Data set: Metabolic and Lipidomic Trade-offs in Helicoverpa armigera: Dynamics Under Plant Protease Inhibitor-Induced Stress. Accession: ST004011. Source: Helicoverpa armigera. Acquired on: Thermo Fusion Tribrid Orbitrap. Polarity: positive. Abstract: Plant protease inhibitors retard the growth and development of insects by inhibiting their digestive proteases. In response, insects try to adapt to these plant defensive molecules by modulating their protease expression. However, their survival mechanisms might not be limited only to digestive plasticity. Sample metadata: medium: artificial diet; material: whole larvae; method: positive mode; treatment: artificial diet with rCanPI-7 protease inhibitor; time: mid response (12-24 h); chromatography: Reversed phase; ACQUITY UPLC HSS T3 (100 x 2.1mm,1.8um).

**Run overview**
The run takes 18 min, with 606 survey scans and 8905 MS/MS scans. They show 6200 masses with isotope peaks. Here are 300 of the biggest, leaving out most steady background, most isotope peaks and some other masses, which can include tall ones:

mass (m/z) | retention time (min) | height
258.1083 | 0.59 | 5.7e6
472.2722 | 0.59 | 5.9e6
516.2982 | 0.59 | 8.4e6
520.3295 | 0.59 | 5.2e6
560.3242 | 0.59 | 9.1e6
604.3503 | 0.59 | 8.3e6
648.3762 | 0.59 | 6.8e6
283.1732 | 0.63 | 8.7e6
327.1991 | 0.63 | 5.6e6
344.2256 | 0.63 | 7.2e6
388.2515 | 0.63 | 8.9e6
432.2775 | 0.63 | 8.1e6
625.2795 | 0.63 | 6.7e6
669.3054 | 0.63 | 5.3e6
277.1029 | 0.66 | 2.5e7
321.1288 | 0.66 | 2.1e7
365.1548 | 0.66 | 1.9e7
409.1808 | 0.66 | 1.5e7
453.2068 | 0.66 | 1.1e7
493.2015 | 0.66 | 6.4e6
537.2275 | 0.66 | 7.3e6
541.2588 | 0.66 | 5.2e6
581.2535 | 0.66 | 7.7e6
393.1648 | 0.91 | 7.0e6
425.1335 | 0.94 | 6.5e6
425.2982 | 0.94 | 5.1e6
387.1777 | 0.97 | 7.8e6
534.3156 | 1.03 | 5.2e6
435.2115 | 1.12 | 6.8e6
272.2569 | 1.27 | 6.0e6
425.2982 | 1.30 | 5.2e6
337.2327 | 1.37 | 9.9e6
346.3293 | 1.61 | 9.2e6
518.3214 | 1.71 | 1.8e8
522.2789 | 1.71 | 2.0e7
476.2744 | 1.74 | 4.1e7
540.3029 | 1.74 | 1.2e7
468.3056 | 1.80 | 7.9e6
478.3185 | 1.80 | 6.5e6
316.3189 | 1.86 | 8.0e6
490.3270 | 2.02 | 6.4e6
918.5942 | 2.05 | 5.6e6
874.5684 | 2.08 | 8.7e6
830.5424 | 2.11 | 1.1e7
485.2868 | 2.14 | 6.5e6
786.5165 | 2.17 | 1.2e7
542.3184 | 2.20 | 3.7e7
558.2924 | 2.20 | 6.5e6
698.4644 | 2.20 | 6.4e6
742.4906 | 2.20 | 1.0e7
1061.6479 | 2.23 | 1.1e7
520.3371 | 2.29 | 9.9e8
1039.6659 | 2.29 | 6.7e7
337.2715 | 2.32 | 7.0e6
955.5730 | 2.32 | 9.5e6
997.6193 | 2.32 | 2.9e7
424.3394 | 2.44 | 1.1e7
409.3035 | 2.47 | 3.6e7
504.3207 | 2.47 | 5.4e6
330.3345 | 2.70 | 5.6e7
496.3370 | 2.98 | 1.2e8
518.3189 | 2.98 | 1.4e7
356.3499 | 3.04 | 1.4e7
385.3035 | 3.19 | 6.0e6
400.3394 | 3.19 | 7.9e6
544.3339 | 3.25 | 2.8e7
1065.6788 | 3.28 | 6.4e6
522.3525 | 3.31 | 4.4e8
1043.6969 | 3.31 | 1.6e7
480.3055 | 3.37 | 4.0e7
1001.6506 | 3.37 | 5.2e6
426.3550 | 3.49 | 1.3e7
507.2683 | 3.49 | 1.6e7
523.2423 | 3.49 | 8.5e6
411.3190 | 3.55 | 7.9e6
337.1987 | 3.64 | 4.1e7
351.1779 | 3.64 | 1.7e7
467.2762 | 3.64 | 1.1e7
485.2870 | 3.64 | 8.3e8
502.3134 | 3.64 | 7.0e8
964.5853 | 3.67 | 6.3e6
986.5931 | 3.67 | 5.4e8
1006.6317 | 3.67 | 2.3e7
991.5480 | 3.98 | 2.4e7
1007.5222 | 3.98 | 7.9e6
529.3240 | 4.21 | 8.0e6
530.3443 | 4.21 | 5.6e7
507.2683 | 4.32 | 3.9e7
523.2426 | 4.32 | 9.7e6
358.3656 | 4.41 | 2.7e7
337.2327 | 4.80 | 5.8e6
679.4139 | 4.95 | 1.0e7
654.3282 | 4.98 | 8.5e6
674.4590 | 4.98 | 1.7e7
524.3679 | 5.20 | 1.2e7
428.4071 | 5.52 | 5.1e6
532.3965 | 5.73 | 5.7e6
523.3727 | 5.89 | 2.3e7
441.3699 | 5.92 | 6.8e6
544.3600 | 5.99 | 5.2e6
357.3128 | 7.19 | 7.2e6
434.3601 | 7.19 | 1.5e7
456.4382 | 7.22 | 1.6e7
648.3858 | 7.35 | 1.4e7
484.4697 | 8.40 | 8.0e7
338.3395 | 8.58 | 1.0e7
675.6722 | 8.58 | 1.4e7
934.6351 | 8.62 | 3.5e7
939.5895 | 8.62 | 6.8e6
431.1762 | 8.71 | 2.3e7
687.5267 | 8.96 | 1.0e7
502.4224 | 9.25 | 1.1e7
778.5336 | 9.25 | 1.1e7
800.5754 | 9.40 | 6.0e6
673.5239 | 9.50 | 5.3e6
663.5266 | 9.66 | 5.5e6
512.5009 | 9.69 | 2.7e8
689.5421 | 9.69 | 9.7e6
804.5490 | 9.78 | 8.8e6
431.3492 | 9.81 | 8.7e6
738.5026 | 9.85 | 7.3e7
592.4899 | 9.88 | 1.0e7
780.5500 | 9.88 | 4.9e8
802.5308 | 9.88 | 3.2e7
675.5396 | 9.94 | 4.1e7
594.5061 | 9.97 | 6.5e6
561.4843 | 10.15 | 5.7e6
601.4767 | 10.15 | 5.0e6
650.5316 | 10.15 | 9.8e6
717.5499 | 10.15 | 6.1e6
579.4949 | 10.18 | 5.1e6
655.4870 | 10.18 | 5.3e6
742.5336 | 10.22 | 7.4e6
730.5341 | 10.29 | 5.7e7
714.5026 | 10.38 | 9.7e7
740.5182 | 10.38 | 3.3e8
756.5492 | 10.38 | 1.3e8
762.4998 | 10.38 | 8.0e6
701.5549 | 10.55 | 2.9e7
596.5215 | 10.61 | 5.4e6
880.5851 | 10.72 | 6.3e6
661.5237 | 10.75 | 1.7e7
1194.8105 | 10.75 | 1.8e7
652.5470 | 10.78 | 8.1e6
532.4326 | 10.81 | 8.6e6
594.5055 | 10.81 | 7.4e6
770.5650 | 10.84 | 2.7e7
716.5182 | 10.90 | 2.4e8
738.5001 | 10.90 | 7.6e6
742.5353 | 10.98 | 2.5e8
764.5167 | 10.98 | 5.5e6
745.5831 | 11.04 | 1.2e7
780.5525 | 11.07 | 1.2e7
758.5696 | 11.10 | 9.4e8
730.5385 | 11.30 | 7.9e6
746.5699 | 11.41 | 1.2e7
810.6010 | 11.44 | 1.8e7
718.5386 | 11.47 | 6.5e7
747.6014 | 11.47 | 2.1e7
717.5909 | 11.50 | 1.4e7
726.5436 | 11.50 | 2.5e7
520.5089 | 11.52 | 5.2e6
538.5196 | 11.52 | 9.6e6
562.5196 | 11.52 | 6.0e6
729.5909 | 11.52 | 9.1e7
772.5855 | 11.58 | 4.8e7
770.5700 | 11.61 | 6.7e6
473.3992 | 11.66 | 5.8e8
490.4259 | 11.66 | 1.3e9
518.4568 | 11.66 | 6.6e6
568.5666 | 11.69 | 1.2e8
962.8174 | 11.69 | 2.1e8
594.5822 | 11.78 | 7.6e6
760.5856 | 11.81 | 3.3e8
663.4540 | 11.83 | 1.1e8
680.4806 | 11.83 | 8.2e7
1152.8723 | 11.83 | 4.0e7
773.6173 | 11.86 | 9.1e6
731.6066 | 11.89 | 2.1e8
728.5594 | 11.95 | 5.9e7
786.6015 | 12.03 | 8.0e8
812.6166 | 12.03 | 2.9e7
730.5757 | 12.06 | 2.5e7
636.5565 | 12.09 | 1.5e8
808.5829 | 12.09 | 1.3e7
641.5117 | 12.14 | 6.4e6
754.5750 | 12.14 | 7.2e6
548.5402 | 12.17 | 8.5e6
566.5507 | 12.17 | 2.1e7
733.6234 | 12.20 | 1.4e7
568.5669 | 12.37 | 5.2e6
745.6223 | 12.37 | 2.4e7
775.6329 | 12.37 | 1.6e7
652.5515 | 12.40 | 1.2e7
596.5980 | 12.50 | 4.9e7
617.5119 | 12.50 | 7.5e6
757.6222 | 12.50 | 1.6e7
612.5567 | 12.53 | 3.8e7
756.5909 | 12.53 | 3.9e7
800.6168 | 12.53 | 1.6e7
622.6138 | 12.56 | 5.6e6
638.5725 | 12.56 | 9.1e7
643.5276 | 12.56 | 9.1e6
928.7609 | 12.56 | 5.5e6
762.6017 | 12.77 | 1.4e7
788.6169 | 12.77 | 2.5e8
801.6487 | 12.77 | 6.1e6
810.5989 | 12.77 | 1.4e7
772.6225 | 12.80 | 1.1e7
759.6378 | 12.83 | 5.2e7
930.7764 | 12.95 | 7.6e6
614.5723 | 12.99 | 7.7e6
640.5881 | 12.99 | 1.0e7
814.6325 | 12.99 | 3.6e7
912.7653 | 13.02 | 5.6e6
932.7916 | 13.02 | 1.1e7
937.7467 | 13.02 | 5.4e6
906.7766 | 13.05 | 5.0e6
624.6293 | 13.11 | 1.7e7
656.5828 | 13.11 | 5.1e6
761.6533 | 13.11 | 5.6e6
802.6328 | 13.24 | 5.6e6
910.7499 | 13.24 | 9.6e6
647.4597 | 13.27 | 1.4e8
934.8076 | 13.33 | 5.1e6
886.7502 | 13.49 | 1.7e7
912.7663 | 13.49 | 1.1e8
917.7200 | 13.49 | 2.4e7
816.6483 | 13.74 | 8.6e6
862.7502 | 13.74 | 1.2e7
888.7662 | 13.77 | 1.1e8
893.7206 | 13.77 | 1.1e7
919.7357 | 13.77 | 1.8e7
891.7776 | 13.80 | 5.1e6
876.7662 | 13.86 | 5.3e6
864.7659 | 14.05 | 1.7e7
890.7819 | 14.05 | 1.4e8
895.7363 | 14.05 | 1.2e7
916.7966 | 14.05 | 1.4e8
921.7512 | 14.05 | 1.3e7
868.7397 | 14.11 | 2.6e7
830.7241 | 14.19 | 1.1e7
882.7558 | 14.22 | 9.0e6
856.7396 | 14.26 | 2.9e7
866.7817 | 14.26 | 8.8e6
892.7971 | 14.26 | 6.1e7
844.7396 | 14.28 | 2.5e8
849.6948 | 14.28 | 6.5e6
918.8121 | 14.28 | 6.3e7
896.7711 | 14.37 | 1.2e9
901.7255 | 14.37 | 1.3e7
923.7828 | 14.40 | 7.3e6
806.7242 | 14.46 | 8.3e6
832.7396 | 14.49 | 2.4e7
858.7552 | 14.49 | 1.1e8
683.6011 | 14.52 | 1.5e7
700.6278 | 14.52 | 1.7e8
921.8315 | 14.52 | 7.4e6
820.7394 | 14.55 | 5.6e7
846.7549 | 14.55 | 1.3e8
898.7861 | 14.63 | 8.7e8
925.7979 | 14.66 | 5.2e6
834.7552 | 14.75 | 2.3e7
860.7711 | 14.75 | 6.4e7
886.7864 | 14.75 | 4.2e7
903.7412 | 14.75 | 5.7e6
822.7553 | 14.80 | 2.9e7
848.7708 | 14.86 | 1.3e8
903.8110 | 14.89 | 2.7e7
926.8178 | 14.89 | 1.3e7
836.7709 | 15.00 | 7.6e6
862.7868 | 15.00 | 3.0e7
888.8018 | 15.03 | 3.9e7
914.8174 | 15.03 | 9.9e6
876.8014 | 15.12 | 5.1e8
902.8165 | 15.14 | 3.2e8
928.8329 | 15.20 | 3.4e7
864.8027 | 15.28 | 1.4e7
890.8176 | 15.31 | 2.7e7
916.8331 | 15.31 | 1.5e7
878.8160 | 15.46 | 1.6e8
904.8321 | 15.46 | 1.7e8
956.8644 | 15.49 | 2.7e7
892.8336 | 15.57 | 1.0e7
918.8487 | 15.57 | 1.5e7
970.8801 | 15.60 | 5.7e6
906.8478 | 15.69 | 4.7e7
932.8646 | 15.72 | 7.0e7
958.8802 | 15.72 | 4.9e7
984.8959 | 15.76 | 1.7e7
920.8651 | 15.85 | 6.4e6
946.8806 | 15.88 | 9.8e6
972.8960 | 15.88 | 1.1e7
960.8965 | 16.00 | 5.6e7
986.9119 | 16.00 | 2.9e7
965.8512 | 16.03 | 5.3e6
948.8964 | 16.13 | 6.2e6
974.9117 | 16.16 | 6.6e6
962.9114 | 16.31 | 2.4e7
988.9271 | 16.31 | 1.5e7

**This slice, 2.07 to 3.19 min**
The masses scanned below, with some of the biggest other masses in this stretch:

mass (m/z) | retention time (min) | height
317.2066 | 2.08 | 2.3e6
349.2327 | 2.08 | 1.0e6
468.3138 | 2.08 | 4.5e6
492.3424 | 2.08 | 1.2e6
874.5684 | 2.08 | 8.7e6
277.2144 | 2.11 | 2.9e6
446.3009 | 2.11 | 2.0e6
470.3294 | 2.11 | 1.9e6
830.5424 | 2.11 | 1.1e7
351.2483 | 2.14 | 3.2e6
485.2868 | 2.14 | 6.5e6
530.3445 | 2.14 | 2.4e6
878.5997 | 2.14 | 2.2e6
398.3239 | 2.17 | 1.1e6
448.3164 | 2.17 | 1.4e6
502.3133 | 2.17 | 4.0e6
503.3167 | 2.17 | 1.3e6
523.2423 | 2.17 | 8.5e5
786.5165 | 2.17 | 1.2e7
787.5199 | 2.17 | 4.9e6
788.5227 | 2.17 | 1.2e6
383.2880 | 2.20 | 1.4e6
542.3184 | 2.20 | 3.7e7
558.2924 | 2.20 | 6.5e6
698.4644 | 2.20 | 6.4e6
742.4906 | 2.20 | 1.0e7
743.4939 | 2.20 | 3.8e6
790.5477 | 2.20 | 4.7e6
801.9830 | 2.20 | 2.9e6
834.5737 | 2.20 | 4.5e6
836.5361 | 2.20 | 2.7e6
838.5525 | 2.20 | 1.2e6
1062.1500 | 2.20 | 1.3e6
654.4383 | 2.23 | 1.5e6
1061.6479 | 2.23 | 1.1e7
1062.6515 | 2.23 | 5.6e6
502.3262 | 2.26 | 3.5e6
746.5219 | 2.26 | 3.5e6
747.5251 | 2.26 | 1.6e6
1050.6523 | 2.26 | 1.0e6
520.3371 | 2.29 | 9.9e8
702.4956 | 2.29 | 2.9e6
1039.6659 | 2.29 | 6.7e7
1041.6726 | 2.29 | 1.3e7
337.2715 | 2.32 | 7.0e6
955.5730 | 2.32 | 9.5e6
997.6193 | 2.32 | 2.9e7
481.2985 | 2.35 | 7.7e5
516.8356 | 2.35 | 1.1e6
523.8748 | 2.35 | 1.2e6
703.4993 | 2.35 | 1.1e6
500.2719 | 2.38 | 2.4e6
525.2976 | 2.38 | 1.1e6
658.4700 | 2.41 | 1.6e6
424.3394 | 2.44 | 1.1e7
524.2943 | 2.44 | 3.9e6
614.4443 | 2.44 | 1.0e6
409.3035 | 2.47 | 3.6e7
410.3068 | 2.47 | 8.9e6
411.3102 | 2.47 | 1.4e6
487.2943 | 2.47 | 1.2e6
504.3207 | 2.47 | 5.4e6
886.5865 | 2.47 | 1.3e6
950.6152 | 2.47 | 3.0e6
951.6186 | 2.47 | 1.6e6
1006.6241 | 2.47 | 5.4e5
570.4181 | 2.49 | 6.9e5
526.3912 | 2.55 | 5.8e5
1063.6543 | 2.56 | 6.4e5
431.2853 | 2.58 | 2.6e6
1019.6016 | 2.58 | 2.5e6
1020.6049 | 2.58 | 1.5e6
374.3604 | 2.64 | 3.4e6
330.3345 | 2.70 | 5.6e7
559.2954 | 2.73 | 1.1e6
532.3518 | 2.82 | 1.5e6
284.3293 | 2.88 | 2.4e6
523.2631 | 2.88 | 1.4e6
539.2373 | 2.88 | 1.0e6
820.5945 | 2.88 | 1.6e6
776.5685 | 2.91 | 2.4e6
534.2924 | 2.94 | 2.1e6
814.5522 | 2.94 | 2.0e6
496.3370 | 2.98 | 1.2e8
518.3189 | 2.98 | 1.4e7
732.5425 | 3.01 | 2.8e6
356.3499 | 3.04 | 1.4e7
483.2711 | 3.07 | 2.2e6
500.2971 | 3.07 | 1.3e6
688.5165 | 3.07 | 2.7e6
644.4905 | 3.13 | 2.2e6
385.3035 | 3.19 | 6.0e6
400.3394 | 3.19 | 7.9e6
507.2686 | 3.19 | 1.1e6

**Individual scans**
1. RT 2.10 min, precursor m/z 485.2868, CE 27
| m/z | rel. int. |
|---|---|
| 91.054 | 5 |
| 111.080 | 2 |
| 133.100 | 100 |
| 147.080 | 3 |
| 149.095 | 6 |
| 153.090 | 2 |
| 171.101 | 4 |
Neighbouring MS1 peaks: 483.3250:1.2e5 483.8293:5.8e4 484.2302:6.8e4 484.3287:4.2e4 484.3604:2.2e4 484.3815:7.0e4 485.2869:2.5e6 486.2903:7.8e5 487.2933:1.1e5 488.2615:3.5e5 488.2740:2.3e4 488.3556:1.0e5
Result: C29H40O6, [M+H]+: CCCc1ccc(C2OC(C(O)CO)C3OC(c4ccc(CCC)cc4)OC(CCC)C3O2)cc1 or an isomer (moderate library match).
Assigned peaks: 91.054 = C7H7+ | 111.080 = C7H11O+ | 133.100 = C10H13+ | 147.080 = C10H11O+ | 149.095 = C10H13O+ | 153.090 = C9H13O2+

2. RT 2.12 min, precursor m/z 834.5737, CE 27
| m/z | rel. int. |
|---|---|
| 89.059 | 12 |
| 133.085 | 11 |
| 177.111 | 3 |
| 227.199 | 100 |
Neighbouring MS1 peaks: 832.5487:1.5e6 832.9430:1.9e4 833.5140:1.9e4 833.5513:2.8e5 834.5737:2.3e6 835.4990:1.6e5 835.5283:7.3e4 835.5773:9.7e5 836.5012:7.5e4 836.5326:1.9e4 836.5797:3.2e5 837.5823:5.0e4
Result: [M+NH4]+ of C40H80O16; a weak lead is CCCCCCCCCCCC(=O)OCCOCCOCCOCCOCCOCCOCCOCCOCCOCCOCCOCCOCCOCCO or something close to it.
Assigned peaks: 89.059 = C4H9O2+ | 133.085 = C6H13O3+ | 227.199 = C14H27O2+

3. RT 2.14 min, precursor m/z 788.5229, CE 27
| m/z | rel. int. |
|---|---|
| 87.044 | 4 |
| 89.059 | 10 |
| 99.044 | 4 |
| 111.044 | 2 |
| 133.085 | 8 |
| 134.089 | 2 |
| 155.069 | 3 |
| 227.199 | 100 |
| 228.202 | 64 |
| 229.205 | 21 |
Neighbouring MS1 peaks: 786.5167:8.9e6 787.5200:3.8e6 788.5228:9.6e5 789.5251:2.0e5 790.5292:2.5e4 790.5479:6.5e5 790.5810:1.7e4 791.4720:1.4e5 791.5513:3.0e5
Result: Tentative composition C45H75NO8P+. This spectrum alone may not be enough to confirm it.
Assigned peaks: 99.044 = C5H7O2+ | 227.199 = C14H27O2+

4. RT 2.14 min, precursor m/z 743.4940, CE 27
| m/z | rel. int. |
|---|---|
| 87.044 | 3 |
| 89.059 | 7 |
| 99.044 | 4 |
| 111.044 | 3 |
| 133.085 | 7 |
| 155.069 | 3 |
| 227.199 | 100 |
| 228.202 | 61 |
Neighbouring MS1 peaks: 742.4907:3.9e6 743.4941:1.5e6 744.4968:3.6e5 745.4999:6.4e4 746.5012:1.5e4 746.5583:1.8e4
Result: Ion C36H72NO14+, likely [M+NH4]+ of C36H68O14; structure open. The selected precursor is its M+1 isotope peak.

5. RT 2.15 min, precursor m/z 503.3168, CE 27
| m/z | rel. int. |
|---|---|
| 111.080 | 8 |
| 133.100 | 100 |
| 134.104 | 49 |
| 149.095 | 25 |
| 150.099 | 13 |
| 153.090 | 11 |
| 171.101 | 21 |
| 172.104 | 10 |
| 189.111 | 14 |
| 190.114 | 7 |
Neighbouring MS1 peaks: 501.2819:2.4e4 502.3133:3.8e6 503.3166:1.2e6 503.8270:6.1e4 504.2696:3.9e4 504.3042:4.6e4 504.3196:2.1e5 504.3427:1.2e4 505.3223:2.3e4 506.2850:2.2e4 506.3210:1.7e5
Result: Likely CCCc1ccc(C2OC(C(O)CO)C3OC(c4ccc(CCC)cc4)OC(CCC)C3O2)cc1 (C29H40O6, [M+NH4]+). The selected precursor is its M+1 isotope peak.

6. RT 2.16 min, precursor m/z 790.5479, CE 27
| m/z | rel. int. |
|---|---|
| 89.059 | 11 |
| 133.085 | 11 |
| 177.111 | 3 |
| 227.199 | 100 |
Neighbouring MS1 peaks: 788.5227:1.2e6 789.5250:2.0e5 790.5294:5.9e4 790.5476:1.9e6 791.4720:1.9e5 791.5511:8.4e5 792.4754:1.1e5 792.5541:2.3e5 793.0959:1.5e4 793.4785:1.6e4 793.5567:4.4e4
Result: [M+NH4]+ of C38H76O15; a weak lead is CCCCCCCCCCCC(=O)OCCOCCOCCOCCOCCOCCOCCOCCOCCOCCOCCOCCOCCO or something close to it.
Assigned peaks: 89.059 = C4H9O2+ | 133.085 = C6H13O3+ | 227.199 = C14H27O2+

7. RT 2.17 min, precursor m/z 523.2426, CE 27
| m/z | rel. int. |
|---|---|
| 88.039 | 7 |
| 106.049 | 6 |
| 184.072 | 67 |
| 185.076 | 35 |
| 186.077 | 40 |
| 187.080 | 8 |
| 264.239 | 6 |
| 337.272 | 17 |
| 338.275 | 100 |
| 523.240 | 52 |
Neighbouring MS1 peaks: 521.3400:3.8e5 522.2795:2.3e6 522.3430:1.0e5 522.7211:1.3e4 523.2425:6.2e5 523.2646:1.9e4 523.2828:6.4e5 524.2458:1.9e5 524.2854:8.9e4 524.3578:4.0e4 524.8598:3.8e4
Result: Comes out with scan 1, and the two masses fit one molecule, C29H40O6, as [M+H]+ there and [M+K]+ here. From this scan alone: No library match. Formula: undetermined. Fragments with one fitting formula: 106.049 C3H8NO3+, 88.039 C3H6NO2+. The spectrum may be mixed.

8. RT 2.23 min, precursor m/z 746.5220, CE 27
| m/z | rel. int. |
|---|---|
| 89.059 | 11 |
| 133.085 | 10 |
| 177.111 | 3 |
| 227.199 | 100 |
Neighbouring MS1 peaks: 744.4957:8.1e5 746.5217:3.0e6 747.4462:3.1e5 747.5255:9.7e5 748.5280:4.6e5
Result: [M+NH4]+ of C36H72O14; probably CCCCCCCCCCCC(=O)OCCOCCOCCOCCOCCOCCOCCOCCOCCOCCOCCOCCO or a near isomer. Likely class: Fatty Acyls.
Assigned peaks: 89.059 = C4H9O2+ | 133.085 = C6H13O3+ | 227.199 = C14H27O2+

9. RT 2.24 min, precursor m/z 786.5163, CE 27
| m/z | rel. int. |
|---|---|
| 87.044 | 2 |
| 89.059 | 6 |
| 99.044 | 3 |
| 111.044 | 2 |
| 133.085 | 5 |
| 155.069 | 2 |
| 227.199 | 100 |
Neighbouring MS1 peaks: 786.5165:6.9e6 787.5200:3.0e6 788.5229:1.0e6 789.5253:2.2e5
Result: Ion C38H76NO15+, likely [M+NH4]+ of C38H72O15; structure open.
Assigned peaks: 89.059 = C4H9O2+ | 133.085 = C6H13O3+ | 227.199 = C14H27O2+

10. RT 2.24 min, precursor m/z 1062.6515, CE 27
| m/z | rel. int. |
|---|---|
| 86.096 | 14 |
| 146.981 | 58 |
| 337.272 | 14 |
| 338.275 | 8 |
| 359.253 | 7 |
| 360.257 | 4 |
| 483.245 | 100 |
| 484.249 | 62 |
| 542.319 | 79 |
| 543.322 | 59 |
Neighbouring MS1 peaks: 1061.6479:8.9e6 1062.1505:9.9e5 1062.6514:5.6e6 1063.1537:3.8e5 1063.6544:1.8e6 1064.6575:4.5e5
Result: Tentative composition C52H100N2NaO14P2+. The selected precursor is its M+1 isotope peak.

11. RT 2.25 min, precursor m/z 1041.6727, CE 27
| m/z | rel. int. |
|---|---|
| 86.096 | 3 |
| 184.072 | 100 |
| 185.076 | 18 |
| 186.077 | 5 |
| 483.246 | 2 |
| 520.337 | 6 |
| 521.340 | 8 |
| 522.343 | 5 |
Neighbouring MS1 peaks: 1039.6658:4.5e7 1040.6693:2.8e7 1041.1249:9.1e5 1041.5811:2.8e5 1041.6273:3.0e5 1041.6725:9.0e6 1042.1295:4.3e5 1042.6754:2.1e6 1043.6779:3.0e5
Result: Tentative composition C52H101N2O14P2+. The selected precursor is its M+2 isotope peak.

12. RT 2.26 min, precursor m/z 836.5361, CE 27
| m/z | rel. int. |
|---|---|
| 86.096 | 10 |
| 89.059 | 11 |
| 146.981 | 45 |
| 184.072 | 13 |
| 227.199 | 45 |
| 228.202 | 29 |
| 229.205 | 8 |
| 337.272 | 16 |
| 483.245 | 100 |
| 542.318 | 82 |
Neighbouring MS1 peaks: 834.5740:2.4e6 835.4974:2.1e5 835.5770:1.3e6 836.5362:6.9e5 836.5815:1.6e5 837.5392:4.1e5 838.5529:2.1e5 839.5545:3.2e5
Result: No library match. Formula: undetermined. Fragments with one fitting formula: 89.059 C4H9O2+, 86.096 C5H12N+.

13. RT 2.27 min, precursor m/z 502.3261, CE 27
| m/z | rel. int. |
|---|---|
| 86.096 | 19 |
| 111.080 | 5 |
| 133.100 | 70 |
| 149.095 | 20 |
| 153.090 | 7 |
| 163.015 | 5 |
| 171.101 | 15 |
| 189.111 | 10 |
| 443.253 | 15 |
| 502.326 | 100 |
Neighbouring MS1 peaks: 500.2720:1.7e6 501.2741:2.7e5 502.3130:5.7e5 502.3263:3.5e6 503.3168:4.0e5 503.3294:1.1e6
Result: Tentatively the lipid LPC 18:2 (C26H50NO7P, [M+H-H2O]+).
Assigned peaks: 86.096 = C5H12N+ | 111.080 = C7H11O+ | 133.100 = C10H13+ | 149.095 = C10H13O+ | 153.090 = C9H13O2+ | 163.015 = C5H8O4P+ | 171.101 = C9H15O3+ | 443.253 = C23H40O6P+ (C3H9N lost) | 502.326 = C26H49NO6P+ precursor

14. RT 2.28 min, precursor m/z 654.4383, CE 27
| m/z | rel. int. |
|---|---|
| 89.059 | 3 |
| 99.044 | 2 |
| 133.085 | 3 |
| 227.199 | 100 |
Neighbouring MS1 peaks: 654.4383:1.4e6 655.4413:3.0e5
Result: Ion C32H64NO12+, likely [M+NH4]+ of C32H60O12; structure open.
Assigned peaks: 227.199 = C14H27O2+
Possible structures for C32H60O12 [M+NH4]+ (probability): CCCCCCCCCCCC(=O)OCCOCCOCCOCCOCCOCCOCCOC(=O)CCCCC(=O)O, p=10% | CCCCCCCCCCCC(=O)OCCOCCOCCOCCOCCOCCOCCOC1COC2C(O)COC12 (in silico), p=3% | not listed, p=87%

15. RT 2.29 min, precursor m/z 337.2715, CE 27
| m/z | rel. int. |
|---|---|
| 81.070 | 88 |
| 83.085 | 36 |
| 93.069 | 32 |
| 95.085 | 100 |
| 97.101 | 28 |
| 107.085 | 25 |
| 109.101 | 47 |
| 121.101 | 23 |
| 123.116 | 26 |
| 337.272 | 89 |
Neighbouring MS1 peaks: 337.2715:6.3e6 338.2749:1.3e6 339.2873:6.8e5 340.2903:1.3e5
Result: Tentatively the lipid MG 18:2 (C21H38O4, [M+H-H2O]+).
Assigned peaks: 81.070 = C6H9+ | 83.085 = C6H11+ | 93.069 = C7H9+ | 95.085 = C7H11+ | 97.101 = C7H13+ | 107.085 = C8H11+ | 109.101 = C8H13+ | 121.101 = C9H13+ | 123.116 = C9H15+ | 337.272 = C21H37O3+ precursor

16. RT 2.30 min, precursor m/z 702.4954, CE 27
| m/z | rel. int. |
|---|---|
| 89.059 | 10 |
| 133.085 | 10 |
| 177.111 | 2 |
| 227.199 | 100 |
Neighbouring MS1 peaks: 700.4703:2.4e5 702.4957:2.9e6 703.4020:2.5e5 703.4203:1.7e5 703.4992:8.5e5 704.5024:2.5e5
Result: [M+NH4]+ of C34H68O13; probably CCCCCCCCCCCC(=O)OCCOCCOCCOCCOCCOCCOCCOCCOCCOCCOCCO or a near isomer.
Assigned peaks: 89.059 = C4H9O2+ | 133.085 = C6H13O3+ | 227.199 = C14H27O2+

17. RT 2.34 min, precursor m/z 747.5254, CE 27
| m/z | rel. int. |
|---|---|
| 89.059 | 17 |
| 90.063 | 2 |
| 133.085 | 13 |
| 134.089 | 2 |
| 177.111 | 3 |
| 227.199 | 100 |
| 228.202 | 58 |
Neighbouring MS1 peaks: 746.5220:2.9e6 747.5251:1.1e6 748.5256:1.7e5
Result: [M+NH4]+ of C36H72O14; a weak lead is CCCCCCCCCCCC(=O)OCCOCCOCCOCCOCCOCCOCCOCCOCCOCCOCCOCCO or something close to it. The selected precursor is its M+1 isotope peak.

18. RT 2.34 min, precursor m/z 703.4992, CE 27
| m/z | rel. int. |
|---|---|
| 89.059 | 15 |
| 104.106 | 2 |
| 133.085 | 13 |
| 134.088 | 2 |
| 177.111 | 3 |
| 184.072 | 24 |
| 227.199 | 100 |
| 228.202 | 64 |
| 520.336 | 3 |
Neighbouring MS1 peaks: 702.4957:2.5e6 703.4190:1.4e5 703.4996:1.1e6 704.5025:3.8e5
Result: [M+NH4]+ of C34H68O13; a weak lead is CCCCCCCCCCCC(=O)OCCOCCOCCOCCOCCOCCOCCOCCOCCOCCOCCO or something close to it. Likely class: Fatty Acyls. The selected precursor is its M+1 isotope peak.

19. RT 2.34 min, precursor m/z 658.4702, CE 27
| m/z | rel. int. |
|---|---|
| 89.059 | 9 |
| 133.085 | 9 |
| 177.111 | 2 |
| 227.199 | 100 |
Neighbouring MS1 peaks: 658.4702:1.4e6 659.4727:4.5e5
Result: [M+NH4]+ of C32H64O12; probably CCCCCCCCCCCC(=O)OCCOCCOCCOCCOCCOCCOCCOCCOCCOCCO or a near isomer.
Assigned peaks: 89.059 = C4H9O2+ | 133.085 = C6H13O3+ | 227.199 = C14H27O2+

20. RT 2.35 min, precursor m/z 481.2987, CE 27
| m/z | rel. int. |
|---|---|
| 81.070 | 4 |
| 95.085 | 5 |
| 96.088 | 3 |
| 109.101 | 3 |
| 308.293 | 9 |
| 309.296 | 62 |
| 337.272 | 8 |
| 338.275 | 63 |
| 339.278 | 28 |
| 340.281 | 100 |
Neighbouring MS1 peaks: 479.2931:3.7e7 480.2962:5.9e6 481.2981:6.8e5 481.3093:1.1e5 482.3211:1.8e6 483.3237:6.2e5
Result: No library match. Formula: undetermined. Neutral losses: C2H8NO4P to 340.281. Fragments with one fitting formula: 95.085 C7H11+.

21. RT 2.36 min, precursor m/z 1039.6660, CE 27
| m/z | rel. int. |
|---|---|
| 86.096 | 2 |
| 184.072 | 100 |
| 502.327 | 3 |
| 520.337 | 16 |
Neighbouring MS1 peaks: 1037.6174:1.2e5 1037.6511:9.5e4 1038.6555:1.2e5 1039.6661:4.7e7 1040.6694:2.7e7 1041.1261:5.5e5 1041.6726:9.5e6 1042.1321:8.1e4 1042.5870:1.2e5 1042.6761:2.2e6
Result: Tentative composition C52H101N2O14P2+. Likely class: Glycerophospholipids.
Assigned peaks: 184.072 = C5H15NO4P+

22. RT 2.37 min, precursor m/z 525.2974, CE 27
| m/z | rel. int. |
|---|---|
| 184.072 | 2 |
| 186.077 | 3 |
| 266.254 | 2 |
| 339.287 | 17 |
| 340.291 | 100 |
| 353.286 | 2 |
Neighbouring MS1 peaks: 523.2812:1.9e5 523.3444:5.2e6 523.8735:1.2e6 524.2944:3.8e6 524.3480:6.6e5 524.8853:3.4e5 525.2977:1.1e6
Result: Tentative composition C24H47NO9P+. The selected precursor is its M+1 isotope peak.

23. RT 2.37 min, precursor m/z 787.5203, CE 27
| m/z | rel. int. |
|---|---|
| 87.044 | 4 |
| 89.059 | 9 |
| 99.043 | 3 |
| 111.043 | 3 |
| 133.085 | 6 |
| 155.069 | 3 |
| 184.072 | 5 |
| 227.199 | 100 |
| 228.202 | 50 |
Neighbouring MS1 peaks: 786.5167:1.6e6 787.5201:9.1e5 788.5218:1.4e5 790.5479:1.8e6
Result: Ion C38H76NO15+, likely [M+NH4]+ of C38H72O15; structure open. The selected precursor is its M+1 isotope peak.

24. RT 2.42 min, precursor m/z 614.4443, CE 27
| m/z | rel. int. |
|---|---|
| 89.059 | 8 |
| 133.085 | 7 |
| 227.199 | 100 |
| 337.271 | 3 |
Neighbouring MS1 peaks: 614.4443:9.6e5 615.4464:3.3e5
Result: [M+NH4]+ of C30H60O11; probably CCCCCCCCCCCC(=O)OCCOCCOCCOCCOCCOCCOCCOCCOCCO or a near isomer.
Assigned peaks: 89.059 = C4H9O2+ | 133.085 = C6H13O3+ | 227.199 = C14H27O2+

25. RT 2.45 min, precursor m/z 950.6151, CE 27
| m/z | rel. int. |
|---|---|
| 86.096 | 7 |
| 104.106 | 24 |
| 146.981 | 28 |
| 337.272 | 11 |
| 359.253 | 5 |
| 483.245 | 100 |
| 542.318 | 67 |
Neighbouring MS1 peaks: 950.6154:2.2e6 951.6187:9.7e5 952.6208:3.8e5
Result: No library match. Formula: undetermined. Fragments with one fitting formula: 104.106 C5H14NO+, 86.096 C5H12N+. Often a marker: 104.106 (choline); isomers are possible.

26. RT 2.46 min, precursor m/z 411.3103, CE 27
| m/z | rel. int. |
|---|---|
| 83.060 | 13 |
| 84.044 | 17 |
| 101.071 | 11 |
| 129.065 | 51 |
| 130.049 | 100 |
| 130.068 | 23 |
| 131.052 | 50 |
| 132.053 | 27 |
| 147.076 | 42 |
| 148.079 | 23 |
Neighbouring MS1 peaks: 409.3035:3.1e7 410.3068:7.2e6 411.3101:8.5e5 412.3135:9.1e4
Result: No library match. Formula: undetermined. Fragments with one fitting formula: 130.049 C5H8NO3+, 101.071 C4H9N2O+, 84.044 C4H6NO+, 83.060 C4H7N2+. Often a marker: 84.044 (glutamate or glutamine fragment); isomers are possible.

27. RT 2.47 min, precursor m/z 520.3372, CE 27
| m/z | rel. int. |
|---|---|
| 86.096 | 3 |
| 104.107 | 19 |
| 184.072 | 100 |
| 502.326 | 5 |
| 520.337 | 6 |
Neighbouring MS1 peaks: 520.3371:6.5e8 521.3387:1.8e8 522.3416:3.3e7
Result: Level 3: LPC 18:2 | C26H50NO7P | [M+H]+.
Assigned peaks: 104.107 = C5H14NO+ | 184.072 = C5H15NO4P+ | 502.326 = C26H49NO6P+ (H2O lost) | 520.337 = C26H51NO7P+ precursor

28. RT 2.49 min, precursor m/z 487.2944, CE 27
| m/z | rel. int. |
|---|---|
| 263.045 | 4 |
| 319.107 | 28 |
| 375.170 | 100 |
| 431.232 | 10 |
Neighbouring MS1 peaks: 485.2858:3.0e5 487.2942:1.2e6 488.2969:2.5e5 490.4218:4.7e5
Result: Tentatively CC(C)(C)c1cc2c(c(C(C)(C)C)c1)OP(=O)(O)Oc1c(cc(C(C)(C)C)cc1C(C)(C)C)C2 (C29H43O4P, [M+H]+).
Assigned peaks: 319.107 = C17H20O4P+ | 375.170 = C21H28O4P+ | 431.232 = C25H36O4P+ (C4H8 lost)
Possible structures for C29H43O4P [M+H]+ (probability): CC(C)(C)c1cc2c(c(C(C)(C)C)c1)OP(=O)(O)Oc1c(cc(C(C)(C)C)cc1C(C)(C)C)C2, p=54% | CC(C)(C)c1ccc2c(C(C)(C)C)c1Cc1c(C(C)(C)C)ccc(c1C(C)(C)C)OP(=O)(O)O2, p=4% | COP1(=O)Oc2c(cc(C(C)(C)C)cc2C(C)(C)C)-c2cc(C(C)(C)C)cc(C(C)(C)C)c2O1, p=4% | CC(C)(C)c1cc2c(c(C(C)(C)C)c1)Cc1c(cc(C(C)(C)C)cc1C(C)(C)C)OP(=O)(O)O2, p=4% | not listed, p=34%

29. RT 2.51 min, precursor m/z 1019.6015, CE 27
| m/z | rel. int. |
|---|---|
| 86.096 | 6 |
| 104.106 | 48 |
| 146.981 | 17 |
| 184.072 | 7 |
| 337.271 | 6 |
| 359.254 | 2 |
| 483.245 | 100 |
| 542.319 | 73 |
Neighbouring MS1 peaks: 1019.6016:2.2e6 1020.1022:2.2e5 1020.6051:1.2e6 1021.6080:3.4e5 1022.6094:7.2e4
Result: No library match. Formula: undetermined. Fragments with one fitting formula: 104.106 C5H14NO+, 86.096 C5H12N+. Often a marker: 104.106 (choline); isomers are possible.

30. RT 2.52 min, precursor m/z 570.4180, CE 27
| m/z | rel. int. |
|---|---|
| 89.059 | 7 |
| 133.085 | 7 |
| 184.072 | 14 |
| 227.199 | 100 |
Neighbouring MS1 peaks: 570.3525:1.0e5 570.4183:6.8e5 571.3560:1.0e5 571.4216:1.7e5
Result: [M+NH4]+ of C28H56O10; a weak lead is CCCCCCCCCCCC(=O)OCCOCCOCCOCCOCCOCCOCCOCCO or something close to it.
Assigned peaks: 89.059 = C4H9O2+ | 133.085 = C6H13O3+ | 227.199 = C14H27O2+

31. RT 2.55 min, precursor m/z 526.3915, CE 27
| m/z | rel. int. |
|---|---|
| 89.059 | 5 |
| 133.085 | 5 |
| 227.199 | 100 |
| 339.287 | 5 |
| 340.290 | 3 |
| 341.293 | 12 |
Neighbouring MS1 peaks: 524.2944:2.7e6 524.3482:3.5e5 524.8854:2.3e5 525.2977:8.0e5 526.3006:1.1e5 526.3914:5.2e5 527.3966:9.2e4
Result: [M+NH4]+ of C26H52O9; probably CCCCCCCCCCCC(=O)OCCOCCOCCOCCOCCOCCOCCO or a near isomer. Likely class: Fatty Acyls.
Assigned peaks: 89.059 = C4H9O2+ | 133.085 = C6H13O3+ | 227.199 = C14H27O2+

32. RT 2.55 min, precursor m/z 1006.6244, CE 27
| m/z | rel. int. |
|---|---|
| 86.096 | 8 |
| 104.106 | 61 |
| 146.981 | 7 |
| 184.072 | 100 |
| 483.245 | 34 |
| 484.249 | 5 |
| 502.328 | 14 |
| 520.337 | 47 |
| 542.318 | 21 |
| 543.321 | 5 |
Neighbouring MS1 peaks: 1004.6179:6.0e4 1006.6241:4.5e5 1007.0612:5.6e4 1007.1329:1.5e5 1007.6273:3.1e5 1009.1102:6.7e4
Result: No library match. Formula: undetermined. Fragments with one fitting formula: 104.106 C5H14NO+, 86.096 C5H12N+. Often a marker: 104.106 (choline); isomers are possible.

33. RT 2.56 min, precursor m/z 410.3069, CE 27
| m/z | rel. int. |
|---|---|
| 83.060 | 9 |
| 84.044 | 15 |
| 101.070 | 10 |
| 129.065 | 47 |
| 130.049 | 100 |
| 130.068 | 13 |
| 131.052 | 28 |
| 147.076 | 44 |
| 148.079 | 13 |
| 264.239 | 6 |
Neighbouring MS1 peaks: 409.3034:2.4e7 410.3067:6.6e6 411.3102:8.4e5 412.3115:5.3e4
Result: Tentative composition C23H41N2O4+. The selected precursor is its M+1 isotope peak.

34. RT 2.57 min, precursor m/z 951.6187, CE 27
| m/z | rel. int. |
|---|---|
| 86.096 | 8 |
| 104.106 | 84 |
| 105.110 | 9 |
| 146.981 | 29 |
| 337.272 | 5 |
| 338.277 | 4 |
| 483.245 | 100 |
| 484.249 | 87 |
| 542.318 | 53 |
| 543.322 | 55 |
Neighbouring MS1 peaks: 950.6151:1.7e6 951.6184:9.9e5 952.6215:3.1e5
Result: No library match. Formula: undetermined. Fragments with one fitting formula: 104.106 C5H14NO+, 86.096 C5H12N+. Often a marker: 104.106 (choline); isomers are possible.

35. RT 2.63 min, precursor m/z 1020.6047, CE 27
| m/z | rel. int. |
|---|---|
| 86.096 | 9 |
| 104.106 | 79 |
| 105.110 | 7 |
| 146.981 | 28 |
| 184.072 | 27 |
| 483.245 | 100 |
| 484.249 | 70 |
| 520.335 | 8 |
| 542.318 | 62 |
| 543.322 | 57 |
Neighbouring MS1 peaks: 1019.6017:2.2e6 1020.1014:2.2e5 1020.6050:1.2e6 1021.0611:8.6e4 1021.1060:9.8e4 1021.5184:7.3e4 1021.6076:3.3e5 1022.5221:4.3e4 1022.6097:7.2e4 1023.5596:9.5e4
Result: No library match. Formula: undetermined. Fragments with one fitting formula: 104.106 C5H14NO+, 86.096 C5H12N+. Often a marker: 104.106 (choline); isomers are possible.

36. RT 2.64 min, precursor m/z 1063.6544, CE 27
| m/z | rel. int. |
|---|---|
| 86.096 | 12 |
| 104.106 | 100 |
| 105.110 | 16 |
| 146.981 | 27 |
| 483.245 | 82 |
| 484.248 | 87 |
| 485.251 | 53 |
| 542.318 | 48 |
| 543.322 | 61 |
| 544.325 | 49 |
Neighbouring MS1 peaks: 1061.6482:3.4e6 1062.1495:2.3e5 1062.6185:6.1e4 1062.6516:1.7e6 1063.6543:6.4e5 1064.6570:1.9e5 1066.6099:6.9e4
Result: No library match. Formula: undetermined. Fragments with one fitting formula: 104.106 C5H14NO+, 86.096 C5H12N+. Often a marker: 104.106 (choline); isomers are possible.

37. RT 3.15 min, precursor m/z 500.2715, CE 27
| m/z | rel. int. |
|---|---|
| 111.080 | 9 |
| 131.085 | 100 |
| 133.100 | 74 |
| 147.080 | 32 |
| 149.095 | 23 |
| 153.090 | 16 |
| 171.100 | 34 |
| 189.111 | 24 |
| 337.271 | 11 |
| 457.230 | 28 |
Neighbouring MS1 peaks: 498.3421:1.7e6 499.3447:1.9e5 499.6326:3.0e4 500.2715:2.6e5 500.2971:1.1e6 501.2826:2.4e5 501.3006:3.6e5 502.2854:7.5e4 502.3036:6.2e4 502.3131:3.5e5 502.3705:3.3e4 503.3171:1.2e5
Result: Likely the lipid LPE 18:2 (C23H44NO7P, [M+Na]+). A better scan would help confirm this. The spectrum may be mixed.
Assigned peaks: 111.080 = C7H11O+ | 131.085 = C10H11+ | 133.100 = C10H13+ | 147.080 = C10H11O+ | 149.095 = C10H13O+ | 153.090 = C9H13O2+ | 171.100 = C9H15O3+ | 189.111 = C9H17O4+ | 457.230 = C21H39NaO7P+ (C2H5N lost)

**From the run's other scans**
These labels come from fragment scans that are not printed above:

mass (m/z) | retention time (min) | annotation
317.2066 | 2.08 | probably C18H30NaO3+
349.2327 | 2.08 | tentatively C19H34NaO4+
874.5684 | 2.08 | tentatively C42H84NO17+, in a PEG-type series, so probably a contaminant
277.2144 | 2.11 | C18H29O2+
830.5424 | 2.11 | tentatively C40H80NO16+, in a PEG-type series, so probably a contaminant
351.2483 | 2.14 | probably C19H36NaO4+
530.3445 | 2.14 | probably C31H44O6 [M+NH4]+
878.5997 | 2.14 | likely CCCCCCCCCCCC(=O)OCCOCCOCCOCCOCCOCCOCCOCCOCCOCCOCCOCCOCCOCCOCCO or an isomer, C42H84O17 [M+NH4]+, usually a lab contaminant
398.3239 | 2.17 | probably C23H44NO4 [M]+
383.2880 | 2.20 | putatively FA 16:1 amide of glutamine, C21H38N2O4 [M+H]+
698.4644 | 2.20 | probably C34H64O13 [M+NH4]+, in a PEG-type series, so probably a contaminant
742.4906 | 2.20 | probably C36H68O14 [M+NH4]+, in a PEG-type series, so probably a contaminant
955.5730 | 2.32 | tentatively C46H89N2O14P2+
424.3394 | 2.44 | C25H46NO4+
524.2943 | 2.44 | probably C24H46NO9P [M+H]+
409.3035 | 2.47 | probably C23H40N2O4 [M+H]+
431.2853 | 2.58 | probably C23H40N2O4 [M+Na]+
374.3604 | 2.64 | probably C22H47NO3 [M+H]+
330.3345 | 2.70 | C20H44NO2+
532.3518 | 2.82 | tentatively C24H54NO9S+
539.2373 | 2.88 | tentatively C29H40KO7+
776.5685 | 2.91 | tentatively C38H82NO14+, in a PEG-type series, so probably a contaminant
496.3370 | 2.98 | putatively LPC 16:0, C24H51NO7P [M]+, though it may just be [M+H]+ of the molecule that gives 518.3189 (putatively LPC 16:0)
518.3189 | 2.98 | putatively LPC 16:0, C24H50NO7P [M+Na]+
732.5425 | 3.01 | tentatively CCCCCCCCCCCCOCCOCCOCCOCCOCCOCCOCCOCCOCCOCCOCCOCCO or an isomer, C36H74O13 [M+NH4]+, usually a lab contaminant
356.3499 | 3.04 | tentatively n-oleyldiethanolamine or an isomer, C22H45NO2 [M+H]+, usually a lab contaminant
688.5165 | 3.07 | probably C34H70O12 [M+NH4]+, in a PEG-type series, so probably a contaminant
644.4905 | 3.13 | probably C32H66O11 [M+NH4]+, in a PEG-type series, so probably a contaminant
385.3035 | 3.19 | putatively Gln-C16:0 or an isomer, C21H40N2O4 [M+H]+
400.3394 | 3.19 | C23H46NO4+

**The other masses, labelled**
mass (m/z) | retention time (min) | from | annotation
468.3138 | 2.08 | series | likely an ethoxylated polymer, in a series with steps of C2H4O
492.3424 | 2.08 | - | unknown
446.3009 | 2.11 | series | likely an ethoxylated polymer, in a series with steps of C2H4O
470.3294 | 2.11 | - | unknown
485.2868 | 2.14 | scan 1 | tentatively CCCc1ccc(C2OC(C(O)CO)C3OC(c4ccc(CCC)cc4)OC(CCC)C3O2)cc1 or an isomer, C29H40O6 [M+H]+
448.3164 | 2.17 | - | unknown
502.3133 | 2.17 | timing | probably [M+NH4]+ of the molecule that gives 485.2868 (C29H40O6)
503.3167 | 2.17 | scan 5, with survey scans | probably an isotope peak of 502.3133
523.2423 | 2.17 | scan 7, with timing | probably [M+K]+ of the molecule that gives 485.2868 (C29H40O6)
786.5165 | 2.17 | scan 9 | probably C38H72O15 [M+NH4]+, in a PEG-type series, so probably a contaminant
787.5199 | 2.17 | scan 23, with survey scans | probably an isotope peak of 786.5165
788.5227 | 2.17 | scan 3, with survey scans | probably an isotope peak of 786.5165, and not the ion that its scan alone suggests
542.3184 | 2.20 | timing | probably [M+Na]+ of the molecule that gives 520.3371 (LPC 18:2)
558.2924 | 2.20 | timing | probably [M+K]+ of the molecule that gives 520.3371 (LPC 18:2)
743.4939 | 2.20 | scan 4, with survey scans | probably an isotope peak of 742.4906
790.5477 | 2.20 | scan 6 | tentatively CCCCCCCCCCCC(=O)OCCOCCOCCOCCOCCOCCOCCOCCOCCOCCOCCOCCOCCO or an isomer, C38H76O15 [M+NH4]+, usually a lab contaminant
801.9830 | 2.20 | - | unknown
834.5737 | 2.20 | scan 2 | tentatively CCCCCCCCCCCC(=O)OCCOCCOCCOCCOCCOCCOCCOCCOCCOCCOCCOCCOCCOCCO or an isomer, C40H80O16 [M+NH4]+, usually a lab contaminant
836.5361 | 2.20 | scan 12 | unknown
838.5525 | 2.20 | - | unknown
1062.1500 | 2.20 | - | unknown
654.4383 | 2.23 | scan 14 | probably C32H60O12 [M+NH4]+, in a PEG-type series, so probably a contaminant
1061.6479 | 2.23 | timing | probably [2M+Na]+ of the molecule that gives 520.3371 (LPC 18:2)
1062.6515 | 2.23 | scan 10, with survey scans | probably an isotope peak of 1061.6479
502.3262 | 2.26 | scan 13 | tentatively LPC 18:2, C26H50NO7P [M+H-H2O]+
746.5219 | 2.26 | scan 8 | likely CCCCCCCCCCCC(=O)OCCOCCOCCOCCOCCOCCOCCOCCOCCOCCOCCOCCO or an isomer, C36H72O14 [M+NH4]+, usually a lab contaminant
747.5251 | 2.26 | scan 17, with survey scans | probably an isotope peak of 746.5219
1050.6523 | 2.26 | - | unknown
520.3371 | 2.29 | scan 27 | LPC 18:2, C26H50NO7P [M+H]+
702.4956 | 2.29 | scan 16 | likely CCCCCCCCCCCC(=O)OCCOCCOCCOCCOCCOCCOCCOCCOCCOCCOCCO or an isomer, C34H68O13 [M+NH4]+, usually a lab contaminant
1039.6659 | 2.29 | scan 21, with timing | probably [2M+H]+ of the molecule that gives 520.3371 (LPC 18:2)
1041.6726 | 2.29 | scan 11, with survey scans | probably an isotope peak of 1039.6659
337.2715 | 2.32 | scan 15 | tentatively MG 18:2, C21H38O4 [M+H-H2O]+
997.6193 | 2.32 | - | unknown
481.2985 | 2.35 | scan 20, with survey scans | probably an isotope peak of 478.2899
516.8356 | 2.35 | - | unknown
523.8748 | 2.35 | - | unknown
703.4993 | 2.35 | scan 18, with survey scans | probably an isotope peak of 702.4956
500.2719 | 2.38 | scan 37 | likely LPE 18:2, C23H44NO7P [M+Na]+ (the spectrum may be mixed)
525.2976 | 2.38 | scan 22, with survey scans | probably an isotope peak of 524.2943
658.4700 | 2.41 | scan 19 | likely CCCCCCCCCCCC(=O)OCCOCCOCCOCCOCCOCCOCCOCCOCCOCCO or an isomer, C32H64O12 [M+NH4]+, usually a lab contaminant
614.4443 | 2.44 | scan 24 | likely CCCCCCCCCCCC(=O)OCCOCCOCCOCCOCCOCCOCCOCCOCCO or an isomer, C30H60O11 [M+NH4]+, usually a lab contaminant
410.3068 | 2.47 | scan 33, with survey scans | probably an isotope peak of 409.3035
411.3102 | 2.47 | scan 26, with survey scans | probably an isotope peak of 409.3035
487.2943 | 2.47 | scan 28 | tentatively CC(C)(C)c1cc2c(c(C(C)(C)C)c1)OP(=O)(O)Oc1c(cc(C(C)(C)C)cc1C(C)(C)C)C2, C29H43O4P [M+H]+, usually a lab contaminant
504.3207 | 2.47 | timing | probably [M+NH4]+ of the molecule that gives 487.2943 (C29H43O4P), usually a lab contaminant
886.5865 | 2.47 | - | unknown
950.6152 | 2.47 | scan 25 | unknown
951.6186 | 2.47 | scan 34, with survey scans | probably an isotope peak of 950.6152
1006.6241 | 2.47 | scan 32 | unknown
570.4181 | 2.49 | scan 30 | tentatively CCCCCCCCCCCC(=O)OCCOCCOCCOCCOCCOCCOCCOCCO or an isomer, C28H56O10 [M+NH4]+, usually a lab contaminant
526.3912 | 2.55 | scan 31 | likely CCCCCCCCCCCC(=O)OCCOCCOCCOCCOCCOCCOCCO or an isomer, C26H52O9 [M+NH4]+, usually a lab contaminant
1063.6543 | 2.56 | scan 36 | unknown
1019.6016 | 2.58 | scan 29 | unknown
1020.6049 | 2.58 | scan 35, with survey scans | probably an isotope peak of 1019.6016
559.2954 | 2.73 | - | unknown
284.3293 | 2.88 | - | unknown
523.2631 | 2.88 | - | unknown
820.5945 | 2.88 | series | likely an ethoxylated polymer, in a series with steps of C2H4O
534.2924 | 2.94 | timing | probably [M+K]+ of the molecule that gives 518.3189 (putatively LPC 16:0)
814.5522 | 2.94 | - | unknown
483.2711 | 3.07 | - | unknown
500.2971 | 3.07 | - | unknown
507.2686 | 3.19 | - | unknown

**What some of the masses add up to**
- At 2.14 min, 3 masses probably come from one molecule, tentatively CCCc1ccc(C2OC(C(O)CO)C3OC(c4ccc(CCC)cc4)OC(CCC)C3O2)cc1 or an isomer (C29H40O6): 485.2868 [M+H]+, 502.3133 [M+NH4]+ and 523.2423 [M+K]+.
- At 2.29 min, 5 masses probably come from one molecule, LPC 18:2 (C26H50NO7P): 520.3371 [M+H]+, 542.3184 [M+Na]+, 558.2924 [M+K]+, 1039.6659 [2M+H]+ and 1061.6479 [2M+Na]+.
- At 2.47 min, 2 masses probably come from one molecule, tentatively CC(C)(C)c1cc2c(c(C(C)(C)C)c1)OP(=O)(O)Oc1c(cc(C(C)(C)C)cc1C(C)(C)C)C2 (C29H43O4P), usually a lab contaminant: 487.2943 [M+H]+ and 504.3207 [M+NH4]+.
- At 2.98 min, 2 masses probably come from one molecule, putatively LPC 16:0 (C24H50NO7P): 518.3189 [M+Na]+ and 534.2924 [M+K]+.